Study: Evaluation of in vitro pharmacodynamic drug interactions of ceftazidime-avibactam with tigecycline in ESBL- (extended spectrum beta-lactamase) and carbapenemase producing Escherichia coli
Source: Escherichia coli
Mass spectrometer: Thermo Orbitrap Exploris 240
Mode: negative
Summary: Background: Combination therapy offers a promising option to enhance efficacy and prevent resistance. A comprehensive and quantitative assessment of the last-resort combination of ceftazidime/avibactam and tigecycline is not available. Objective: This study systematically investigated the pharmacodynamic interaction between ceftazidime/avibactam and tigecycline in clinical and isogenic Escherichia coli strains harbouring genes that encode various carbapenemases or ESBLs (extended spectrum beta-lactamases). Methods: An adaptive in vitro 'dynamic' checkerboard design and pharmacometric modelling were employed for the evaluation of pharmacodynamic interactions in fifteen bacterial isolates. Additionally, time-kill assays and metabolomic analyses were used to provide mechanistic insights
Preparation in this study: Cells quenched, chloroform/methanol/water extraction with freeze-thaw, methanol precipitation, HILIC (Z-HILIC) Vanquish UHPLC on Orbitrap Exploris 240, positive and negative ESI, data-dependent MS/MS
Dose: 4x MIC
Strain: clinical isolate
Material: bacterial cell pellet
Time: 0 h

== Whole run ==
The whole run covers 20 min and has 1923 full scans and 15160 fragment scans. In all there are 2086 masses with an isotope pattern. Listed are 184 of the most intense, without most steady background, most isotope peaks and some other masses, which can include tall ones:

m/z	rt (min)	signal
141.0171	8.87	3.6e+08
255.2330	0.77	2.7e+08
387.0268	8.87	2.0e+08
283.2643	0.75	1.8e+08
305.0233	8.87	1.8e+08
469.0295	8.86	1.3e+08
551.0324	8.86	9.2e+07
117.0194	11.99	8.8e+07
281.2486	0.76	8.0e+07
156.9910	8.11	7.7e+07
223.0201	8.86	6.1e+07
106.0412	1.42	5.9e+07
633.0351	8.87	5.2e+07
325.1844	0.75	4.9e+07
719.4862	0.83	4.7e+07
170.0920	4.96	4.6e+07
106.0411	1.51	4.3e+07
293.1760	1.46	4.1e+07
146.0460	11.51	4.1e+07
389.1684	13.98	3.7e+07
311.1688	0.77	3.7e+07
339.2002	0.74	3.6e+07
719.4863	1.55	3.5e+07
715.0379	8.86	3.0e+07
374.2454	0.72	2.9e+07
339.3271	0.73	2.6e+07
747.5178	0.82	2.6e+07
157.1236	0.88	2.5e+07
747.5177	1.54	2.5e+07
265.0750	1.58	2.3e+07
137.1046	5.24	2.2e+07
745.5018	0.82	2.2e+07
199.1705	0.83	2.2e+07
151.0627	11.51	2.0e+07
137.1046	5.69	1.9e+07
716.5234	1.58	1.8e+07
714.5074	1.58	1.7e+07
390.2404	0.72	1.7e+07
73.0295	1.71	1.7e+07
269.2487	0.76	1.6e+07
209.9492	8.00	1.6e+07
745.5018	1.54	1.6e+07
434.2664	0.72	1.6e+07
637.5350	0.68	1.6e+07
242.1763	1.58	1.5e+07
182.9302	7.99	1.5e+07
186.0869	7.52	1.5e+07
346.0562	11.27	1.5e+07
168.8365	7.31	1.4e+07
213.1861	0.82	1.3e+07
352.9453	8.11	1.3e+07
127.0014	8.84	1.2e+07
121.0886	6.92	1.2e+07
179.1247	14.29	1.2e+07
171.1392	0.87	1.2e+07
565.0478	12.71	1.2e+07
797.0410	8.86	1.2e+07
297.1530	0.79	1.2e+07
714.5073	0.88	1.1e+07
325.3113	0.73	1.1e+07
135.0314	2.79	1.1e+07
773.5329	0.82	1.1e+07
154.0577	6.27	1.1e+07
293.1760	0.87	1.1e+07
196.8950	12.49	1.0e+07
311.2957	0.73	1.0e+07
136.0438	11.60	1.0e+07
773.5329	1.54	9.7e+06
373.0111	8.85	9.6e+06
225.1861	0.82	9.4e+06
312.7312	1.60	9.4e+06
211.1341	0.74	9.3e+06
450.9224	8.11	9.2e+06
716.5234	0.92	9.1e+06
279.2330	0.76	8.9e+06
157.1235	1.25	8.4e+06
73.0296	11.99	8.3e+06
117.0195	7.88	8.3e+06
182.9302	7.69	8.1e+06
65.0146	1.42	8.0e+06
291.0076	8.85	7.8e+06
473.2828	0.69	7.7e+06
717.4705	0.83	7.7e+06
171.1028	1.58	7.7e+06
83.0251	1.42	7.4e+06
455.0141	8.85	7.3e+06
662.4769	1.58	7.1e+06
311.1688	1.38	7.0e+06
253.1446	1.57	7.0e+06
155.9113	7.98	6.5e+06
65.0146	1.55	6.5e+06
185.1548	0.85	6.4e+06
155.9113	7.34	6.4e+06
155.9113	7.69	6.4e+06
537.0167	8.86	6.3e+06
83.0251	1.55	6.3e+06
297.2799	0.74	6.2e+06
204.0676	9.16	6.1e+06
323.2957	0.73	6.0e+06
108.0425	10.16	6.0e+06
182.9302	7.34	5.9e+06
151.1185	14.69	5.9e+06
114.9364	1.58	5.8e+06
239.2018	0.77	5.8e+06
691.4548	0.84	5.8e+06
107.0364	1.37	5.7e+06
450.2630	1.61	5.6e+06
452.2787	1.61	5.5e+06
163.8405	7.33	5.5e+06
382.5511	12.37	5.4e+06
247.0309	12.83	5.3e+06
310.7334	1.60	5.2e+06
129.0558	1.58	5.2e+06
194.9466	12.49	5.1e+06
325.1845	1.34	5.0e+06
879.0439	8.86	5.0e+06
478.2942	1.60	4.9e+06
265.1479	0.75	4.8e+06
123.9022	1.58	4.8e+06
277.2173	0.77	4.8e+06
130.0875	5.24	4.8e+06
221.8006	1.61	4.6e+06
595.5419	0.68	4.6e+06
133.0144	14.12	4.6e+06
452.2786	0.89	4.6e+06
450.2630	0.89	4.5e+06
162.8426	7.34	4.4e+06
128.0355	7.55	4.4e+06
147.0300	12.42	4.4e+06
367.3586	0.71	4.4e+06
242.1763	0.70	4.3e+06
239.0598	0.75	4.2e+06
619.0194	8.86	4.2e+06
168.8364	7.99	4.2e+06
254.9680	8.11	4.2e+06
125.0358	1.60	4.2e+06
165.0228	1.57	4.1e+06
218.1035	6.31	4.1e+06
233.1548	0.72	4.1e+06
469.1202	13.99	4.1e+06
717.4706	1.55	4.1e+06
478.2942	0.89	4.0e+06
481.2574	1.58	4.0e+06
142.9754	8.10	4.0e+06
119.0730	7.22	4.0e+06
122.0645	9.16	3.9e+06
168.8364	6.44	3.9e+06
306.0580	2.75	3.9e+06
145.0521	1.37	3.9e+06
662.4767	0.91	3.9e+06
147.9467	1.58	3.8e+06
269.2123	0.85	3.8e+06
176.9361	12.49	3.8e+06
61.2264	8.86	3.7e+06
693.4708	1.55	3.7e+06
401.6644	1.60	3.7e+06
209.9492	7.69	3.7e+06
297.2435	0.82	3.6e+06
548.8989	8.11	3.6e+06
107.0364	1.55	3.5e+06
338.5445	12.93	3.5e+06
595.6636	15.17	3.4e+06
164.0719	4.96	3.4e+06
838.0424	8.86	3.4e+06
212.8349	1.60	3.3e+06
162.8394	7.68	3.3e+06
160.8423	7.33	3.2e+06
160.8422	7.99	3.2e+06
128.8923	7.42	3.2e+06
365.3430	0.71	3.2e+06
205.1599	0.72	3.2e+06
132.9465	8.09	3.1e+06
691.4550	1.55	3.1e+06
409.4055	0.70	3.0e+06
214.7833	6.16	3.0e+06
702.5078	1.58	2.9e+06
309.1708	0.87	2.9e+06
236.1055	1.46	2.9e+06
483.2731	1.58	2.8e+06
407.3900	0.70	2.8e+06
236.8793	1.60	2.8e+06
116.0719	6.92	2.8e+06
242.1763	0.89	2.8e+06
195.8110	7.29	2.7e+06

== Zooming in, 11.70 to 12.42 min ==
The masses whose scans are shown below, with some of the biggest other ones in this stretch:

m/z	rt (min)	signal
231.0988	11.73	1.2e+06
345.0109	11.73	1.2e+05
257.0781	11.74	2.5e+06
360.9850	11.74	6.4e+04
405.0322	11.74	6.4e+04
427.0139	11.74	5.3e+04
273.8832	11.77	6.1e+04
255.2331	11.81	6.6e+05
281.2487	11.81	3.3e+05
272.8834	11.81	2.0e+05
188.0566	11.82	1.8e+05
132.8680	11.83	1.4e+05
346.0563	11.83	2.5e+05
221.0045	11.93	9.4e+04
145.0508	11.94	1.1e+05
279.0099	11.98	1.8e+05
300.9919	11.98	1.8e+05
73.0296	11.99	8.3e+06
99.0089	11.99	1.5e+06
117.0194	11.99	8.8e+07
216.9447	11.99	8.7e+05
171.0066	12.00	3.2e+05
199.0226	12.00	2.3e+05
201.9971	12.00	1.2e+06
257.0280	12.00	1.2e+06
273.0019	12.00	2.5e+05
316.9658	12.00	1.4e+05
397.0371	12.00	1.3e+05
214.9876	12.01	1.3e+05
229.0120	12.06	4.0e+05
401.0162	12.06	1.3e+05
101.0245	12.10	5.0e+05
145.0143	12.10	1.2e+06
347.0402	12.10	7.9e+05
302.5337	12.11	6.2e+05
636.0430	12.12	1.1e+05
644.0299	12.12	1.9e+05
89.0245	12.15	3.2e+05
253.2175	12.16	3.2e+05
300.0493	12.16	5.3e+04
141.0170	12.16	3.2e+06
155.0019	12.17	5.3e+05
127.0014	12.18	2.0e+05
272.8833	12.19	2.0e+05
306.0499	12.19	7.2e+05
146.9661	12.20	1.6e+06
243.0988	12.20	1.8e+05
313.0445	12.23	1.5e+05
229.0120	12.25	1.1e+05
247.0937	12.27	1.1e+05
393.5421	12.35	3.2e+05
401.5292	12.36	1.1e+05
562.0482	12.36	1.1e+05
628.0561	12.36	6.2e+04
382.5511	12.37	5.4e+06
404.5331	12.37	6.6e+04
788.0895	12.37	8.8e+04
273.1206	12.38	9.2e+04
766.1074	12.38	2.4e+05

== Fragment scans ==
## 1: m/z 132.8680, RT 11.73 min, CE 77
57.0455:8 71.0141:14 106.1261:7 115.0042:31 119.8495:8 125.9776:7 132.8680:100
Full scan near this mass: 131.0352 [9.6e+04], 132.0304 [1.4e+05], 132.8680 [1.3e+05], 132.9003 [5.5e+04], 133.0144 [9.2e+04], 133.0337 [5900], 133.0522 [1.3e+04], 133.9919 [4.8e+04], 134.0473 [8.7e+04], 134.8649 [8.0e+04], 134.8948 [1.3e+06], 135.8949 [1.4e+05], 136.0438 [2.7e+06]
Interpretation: No confident match or formula. The spectrum may be mixed.

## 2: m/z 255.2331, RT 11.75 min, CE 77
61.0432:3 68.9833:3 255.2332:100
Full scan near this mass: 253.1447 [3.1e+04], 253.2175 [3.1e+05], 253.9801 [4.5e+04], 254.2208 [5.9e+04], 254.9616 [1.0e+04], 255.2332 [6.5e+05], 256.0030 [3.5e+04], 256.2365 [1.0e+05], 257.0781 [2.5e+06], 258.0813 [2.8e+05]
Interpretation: Tentative composition C16H31O2-. This scan alone may not settle the call.

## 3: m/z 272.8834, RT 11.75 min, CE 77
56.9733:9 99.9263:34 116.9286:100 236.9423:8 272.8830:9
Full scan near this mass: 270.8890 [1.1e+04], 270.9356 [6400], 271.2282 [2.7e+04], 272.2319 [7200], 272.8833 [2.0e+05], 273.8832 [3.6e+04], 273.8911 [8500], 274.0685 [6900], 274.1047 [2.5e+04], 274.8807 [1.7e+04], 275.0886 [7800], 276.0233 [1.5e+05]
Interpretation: Likely inorganic or metal-containing ion. This scan alone may not settle the call.

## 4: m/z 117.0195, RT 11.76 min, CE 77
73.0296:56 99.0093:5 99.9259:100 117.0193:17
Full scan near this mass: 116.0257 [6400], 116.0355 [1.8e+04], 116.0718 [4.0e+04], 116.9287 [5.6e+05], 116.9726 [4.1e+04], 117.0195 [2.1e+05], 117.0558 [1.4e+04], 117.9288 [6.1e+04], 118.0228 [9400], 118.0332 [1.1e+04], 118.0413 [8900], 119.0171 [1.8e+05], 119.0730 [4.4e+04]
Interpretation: Tentatively Succinic acid, O=C(O)CCC(=O)O (C4H6O4, [M-H]-). The spectrum may be mixed.

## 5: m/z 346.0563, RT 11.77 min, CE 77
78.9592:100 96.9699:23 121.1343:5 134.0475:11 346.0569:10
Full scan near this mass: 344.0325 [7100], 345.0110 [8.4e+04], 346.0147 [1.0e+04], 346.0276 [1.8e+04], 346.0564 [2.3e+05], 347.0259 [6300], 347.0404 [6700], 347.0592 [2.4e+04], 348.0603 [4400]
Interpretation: Likely adenosine 5'-monophosphate, Nc1ncnc2c1ncn2C1OC(COP(=O)(O)O)C(O)C1O (C10H14N5O7P, [M-H]-). Likely class: Purine nucleotides.
Candidates for C10H14N5O7P [M-H]-, with the chance of each: adenosine 5'-monophosphate, Nc1ncnc2c1ncn2C1OC(COP(=O)(O)O)C(O)C1O (86%); other (14%)
Peak formulas, by exact mass: 346.0569 = C10H13N5O7P- (precursor); 134.0475 = C5H4N5- deprotonated adenine; 96.9699 = H2O4P- dihydrogen phosphate; 78.9592 = O3P- metaphosphate

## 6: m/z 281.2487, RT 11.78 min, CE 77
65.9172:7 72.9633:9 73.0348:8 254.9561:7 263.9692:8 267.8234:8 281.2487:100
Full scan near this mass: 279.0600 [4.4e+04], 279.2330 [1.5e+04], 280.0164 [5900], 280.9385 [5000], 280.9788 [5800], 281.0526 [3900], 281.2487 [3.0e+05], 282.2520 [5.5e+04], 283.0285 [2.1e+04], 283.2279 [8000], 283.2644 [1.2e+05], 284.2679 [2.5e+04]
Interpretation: Tentative composition C18H33O2-.

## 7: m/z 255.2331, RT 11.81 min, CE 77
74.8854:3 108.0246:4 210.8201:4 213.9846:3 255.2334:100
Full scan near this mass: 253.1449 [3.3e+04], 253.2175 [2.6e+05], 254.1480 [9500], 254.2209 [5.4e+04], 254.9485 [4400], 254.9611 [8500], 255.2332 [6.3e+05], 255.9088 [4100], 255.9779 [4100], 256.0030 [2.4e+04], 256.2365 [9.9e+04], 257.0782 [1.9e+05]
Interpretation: The ion is C16H31O2-.

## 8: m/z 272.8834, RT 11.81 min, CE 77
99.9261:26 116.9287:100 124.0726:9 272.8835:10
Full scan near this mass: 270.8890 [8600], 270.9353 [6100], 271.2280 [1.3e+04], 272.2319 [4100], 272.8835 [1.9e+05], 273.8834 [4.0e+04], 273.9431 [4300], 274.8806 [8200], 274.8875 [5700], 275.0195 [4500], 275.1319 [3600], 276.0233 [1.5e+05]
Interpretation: Likely inorganic or metal-containing ion. This scan alone may not settle the call.

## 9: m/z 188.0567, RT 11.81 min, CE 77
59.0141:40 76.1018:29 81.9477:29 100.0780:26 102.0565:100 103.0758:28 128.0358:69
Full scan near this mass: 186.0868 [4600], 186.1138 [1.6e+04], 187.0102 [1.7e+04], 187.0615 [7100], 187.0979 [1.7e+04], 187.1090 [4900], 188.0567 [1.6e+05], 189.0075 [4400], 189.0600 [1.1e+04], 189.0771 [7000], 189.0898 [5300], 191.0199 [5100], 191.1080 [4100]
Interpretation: The ion is C7H10NO5-. Likely class: Carboxylic acids and derivatives.
Peak formulas, by exact mass: 128.0358 = C5H6NO3- loss of C2H4O2; 102.0565 = C4H8NO2- loss of C3H2O3; 59.0141 = C2H3O2- loss of C5H7NO3

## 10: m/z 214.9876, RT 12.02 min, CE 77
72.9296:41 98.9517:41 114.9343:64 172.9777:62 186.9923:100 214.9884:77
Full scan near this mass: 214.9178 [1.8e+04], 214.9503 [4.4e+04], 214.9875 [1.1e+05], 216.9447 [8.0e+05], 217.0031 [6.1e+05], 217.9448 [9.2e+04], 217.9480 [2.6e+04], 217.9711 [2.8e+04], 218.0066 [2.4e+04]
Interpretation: Likely inorganic or metal-containing ion.

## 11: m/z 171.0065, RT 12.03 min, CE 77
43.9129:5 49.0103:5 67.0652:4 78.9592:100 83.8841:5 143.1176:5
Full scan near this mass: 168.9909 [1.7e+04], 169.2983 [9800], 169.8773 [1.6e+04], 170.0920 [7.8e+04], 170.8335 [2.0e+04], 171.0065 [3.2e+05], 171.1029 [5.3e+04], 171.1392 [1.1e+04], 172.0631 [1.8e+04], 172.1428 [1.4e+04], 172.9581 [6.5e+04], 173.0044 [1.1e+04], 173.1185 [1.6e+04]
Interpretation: C3H8O6P-; most likely C3H9O6P as [M-H]-. No structure assigned.
Candidates for C3H9O6P [M-H]-, with the chance of each: Glycerol 3-phosphate, O=P(O)(O)OCC(O)CO (35%); Glycerol 2-phosphate, O=P(O)(O)OC(CO)CO (8%); other (57%)
Peak formulas, by exact mass: 78.9592 = O3P- loss of C3H8O3

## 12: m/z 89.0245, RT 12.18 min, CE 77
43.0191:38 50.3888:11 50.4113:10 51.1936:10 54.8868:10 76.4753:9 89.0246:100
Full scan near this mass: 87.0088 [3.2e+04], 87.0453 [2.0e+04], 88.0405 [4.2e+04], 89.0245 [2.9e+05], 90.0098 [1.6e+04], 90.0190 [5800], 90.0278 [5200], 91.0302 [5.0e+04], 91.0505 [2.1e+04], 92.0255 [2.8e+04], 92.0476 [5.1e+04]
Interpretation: The ion is C3H5O3-. This scan alone may not settle the call.

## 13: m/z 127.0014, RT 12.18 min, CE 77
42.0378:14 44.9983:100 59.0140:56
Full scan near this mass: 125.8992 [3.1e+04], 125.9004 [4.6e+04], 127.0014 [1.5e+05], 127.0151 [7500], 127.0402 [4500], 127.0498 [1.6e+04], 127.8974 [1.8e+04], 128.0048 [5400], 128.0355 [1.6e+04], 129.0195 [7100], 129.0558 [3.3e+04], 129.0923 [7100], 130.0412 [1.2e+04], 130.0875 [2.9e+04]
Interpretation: Reads as salt cluster ion (C3H4O4Na-). This scan alone may not settle the call.

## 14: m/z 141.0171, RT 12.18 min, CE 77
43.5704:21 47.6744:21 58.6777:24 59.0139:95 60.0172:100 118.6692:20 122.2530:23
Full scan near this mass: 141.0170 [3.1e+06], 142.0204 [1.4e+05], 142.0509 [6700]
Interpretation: Tentative composition C4H6NaO4-. Another ion of the same compound would help confirm this. Some main peaks are unassigned, so the spectrum may be mixed.

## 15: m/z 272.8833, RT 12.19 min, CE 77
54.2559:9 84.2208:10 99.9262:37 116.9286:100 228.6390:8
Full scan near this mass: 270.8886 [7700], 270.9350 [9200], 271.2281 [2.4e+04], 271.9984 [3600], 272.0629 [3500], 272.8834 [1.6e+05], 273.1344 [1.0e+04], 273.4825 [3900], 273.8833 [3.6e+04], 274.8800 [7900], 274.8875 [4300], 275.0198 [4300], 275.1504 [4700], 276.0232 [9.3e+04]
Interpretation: Likely inorganic or metal-containing ion. This scan alone may not settle the call.

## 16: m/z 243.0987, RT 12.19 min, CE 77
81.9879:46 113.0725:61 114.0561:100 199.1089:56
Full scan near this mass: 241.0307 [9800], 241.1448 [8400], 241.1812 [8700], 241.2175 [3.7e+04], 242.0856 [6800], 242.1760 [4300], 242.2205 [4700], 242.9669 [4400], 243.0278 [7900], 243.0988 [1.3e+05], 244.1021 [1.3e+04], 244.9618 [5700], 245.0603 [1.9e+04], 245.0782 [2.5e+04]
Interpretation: C10H15N2O5-; most likely C10H16N2O5 as [M-H]-. No structure assigned. Likely class: Carboxylic acids and derivatives.
Candidates for C10H16N2O5 [M-H]-, with the chance of each: Glu-Pro, NC(CCC(=O)O)C(=O)N1CCCC1C(=O)O (37%); gamma-Glutamylproline, NC(CCC(=O)N1CCCC1C(=O)O)C(=O)O (12%); CC(O)C(=O)NCC(=O)N1CCCC1C(=O)O (in silico) (3%); other (48%)
Peak formulas, by exact mass: 199.1089 = C9H15N2O3- loss of CO2; 114.0561 = C5H8NO2- loss of C5H7NO3; 113.0725 = C5H9N2O- loss of C5H6O4

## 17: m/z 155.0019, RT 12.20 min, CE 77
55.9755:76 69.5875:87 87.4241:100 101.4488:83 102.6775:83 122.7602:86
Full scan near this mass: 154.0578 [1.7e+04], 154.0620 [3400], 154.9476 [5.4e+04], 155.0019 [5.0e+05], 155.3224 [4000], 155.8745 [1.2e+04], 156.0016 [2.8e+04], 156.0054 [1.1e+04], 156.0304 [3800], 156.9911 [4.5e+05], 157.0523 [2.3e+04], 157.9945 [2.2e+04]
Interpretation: Tentative composition C3H7O5S-. This scan alone may not settle the call. Some main peaks are unassigned, so the spectrum may be mixed.

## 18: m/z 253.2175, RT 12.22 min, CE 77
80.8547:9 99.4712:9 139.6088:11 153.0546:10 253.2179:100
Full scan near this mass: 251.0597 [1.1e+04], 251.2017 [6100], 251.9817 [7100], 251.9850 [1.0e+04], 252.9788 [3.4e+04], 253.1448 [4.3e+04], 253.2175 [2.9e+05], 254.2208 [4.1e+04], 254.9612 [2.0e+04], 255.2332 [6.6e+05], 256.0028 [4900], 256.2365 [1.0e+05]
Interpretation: The ion is C16H29O2-. This scan alone may not settle the call.

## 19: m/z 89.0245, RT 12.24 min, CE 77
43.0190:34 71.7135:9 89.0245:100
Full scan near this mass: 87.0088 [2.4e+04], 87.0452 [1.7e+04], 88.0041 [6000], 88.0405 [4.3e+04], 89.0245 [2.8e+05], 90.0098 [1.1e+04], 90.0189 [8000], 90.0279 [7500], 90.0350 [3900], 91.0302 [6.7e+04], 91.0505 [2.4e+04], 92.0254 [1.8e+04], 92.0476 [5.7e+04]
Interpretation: The ion is C3H5O3-. This scan alone may not settle the call.
Peak formulas, by exact mass: 89.0245 = C3H5O3- (precursor); 43.0190 = C2H3O- loss of CH2O2

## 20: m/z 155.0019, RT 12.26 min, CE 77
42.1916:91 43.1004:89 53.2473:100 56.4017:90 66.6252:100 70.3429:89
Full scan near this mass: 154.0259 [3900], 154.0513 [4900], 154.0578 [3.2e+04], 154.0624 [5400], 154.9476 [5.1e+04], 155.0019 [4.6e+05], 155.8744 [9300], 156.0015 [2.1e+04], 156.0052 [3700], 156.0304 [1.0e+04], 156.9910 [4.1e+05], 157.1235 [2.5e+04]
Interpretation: Tentative composition C3H7O5S-. This scan alone may not settle the call. Some main peaks are unassigned, so the spectrum may be mixed.

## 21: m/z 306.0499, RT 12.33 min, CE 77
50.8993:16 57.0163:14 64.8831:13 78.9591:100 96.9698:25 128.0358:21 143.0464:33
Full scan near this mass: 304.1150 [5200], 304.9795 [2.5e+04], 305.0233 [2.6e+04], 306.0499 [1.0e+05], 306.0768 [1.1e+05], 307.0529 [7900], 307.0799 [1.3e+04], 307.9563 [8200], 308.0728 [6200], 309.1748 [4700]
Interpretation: [M-H]- of C9H14N3O7P; a weak lead is 2'-deoxycytidine 5'-monophosphate, Nc1ccn(C2CC(O)C(COP(=O)(O)O)O2)c(=O)n1 or something close to it. The spectrum may be mixed.
Candidates for C9H14N3O7P [M-H]-, with the chance of each: 2'-deoxycytidine 5'-monophosphate, Nc1ccn(C2CC(O)C(COP(=O)(O)O)O2)c(=O)n1 (36%); other (64%)
Peak formulas, by exact mass: 143.0464 = C5H7N2O3- loss of C4H6NO4P; 128.0358 = C5H6NO3- loss of C4H7N2O4P; 96.9698 = H2O4P-; 78.9591 = O3P-

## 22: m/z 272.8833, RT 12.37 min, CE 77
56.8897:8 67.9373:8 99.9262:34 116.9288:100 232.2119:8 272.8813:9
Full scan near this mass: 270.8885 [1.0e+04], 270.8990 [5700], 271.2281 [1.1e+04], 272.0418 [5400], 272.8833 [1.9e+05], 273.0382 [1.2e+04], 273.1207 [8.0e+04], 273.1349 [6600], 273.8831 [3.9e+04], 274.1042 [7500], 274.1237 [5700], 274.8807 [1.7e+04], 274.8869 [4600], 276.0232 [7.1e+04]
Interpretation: Likely inorganic or metal-containing ion.

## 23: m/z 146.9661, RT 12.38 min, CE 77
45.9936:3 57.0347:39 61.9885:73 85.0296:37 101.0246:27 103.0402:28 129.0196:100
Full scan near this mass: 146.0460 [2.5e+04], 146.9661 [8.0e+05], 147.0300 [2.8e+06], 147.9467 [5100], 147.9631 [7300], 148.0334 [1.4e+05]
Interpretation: Not annotated. The spectrum may be mixed.

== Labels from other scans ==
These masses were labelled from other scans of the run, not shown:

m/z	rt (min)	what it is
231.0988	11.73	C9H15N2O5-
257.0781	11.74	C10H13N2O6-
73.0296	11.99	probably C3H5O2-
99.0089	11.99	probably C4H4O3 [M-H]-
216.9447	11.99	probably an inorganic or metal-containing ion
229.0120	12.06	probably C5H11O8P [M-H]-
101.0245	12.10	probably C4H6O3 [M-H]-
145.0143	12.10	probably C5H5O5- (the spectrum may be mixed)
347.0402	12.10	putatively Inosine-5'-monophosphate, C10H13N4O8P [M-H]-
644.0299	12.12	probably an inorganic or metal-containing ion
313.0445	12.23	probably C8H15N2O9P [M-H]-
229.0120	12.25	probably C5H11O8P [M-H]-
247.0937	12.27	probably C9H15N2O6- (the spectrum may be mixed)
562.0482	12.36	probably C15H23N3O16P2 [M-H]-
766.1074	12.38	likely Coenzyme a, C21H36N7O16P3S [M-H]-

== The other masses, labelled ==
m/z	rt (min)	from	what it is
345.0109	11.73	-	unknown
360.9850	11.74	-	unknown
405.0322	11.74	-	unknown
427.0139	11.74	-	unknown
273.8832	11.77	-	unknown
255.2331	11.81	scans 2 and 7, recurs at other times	tentatively C16H31O2- (perhaps background, or a peak's tail)
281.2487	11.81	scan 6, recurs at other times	tentatively C18H33O2- (perhaps background, or a peak's tail)
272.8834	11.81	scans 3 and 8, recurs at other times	probably an inorganic or metal-containing ion (perhaps background, or a peak's tail)
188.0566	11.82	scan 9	C7H10NO5-
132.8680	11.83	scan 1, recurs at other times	unknown (perhaps background, or a peak's tail)
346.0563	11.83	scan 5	likely adenosine 5'-monophosphate, C10H14N5O7P [M-H]-
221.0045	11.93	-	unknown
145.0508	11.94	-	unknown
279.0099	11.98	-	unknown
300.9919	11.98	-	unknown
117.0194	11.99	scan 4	tentatively Succinic acid, C4H6O4 [M-H]- (the spectrum may be mixed)
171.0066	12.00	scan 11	probably C3H9O6P [M-H]-
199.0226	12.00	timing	probably [M-H+CH3COONa]- of the molecule that gives 117.0194 (tentatively Succinic acid)
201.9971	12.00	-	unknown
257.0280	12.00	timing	probably [2M+Na-2H]- of the molecule that gives 117.0194 (tentatively Succinic acid)
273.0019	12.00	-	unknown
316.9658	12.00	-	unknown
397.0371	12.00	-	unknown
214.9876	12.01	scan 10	probably an inorganic or metal-containing ion
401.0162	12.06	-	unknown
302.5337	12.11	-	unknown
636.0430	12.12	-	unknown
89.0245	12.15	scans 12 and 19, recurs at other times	probably C3H5O3- (perhaps background, or a peak's tail)
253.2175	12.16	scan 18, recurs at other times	probably C16H29O2- (perhaps background, or a peak's tail)
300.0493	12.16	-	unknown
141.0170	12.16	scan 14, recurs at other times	tentatively C4H6NaO4- (the spectrum may be mixed) (perhaps background, or a peak's tail)
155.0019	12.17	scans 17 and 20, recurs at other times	tentatively C3H7O5S- (the spectrum may be mixed) (perhaps background, or a peak's tail)
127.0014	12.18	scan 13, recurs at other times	probably a salt cluster ion (perhaps background, or a peak's tail)
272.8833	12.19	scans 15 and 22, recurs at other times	probably an inorganic or metal-containing ion (perhaps background, or a peak's tail)
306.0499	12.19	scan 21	tentatively 2'-deoxycytidine 5'-monophosphate or an isomer, C9H14N3O7P [M-H]- (the spectrum may be mixed)
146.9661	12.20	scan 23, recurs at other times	unknown (perhaps background, or a peak's tail)
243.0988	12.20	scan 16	probably C10H16N2O5 [M-H]-
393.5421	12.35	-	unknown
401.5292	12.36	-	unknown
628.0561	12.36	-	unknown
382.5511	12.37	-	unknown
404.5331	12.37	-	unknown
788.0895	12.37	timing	probably [M+Na-2H]- of the molecule that gives 766.1074 (likely Coenzyme a)
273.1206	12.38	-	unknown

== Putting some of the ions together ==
- At 11.99 min, 3 masses probably come from one molecule, tentatively Succinic acid (C4H6O4): 117.0194 [M-H]-, 199.0226 [M-H+CH3COONa]- and 257.0280 [2M+Na-2H]-.
- At 12.38 min, 2 masses probably come from one molecule, likely Coenzyme a (C21H36N7O16P3S): 766.1074 [M-H]- and 788.0895 [M+Na-2H]-.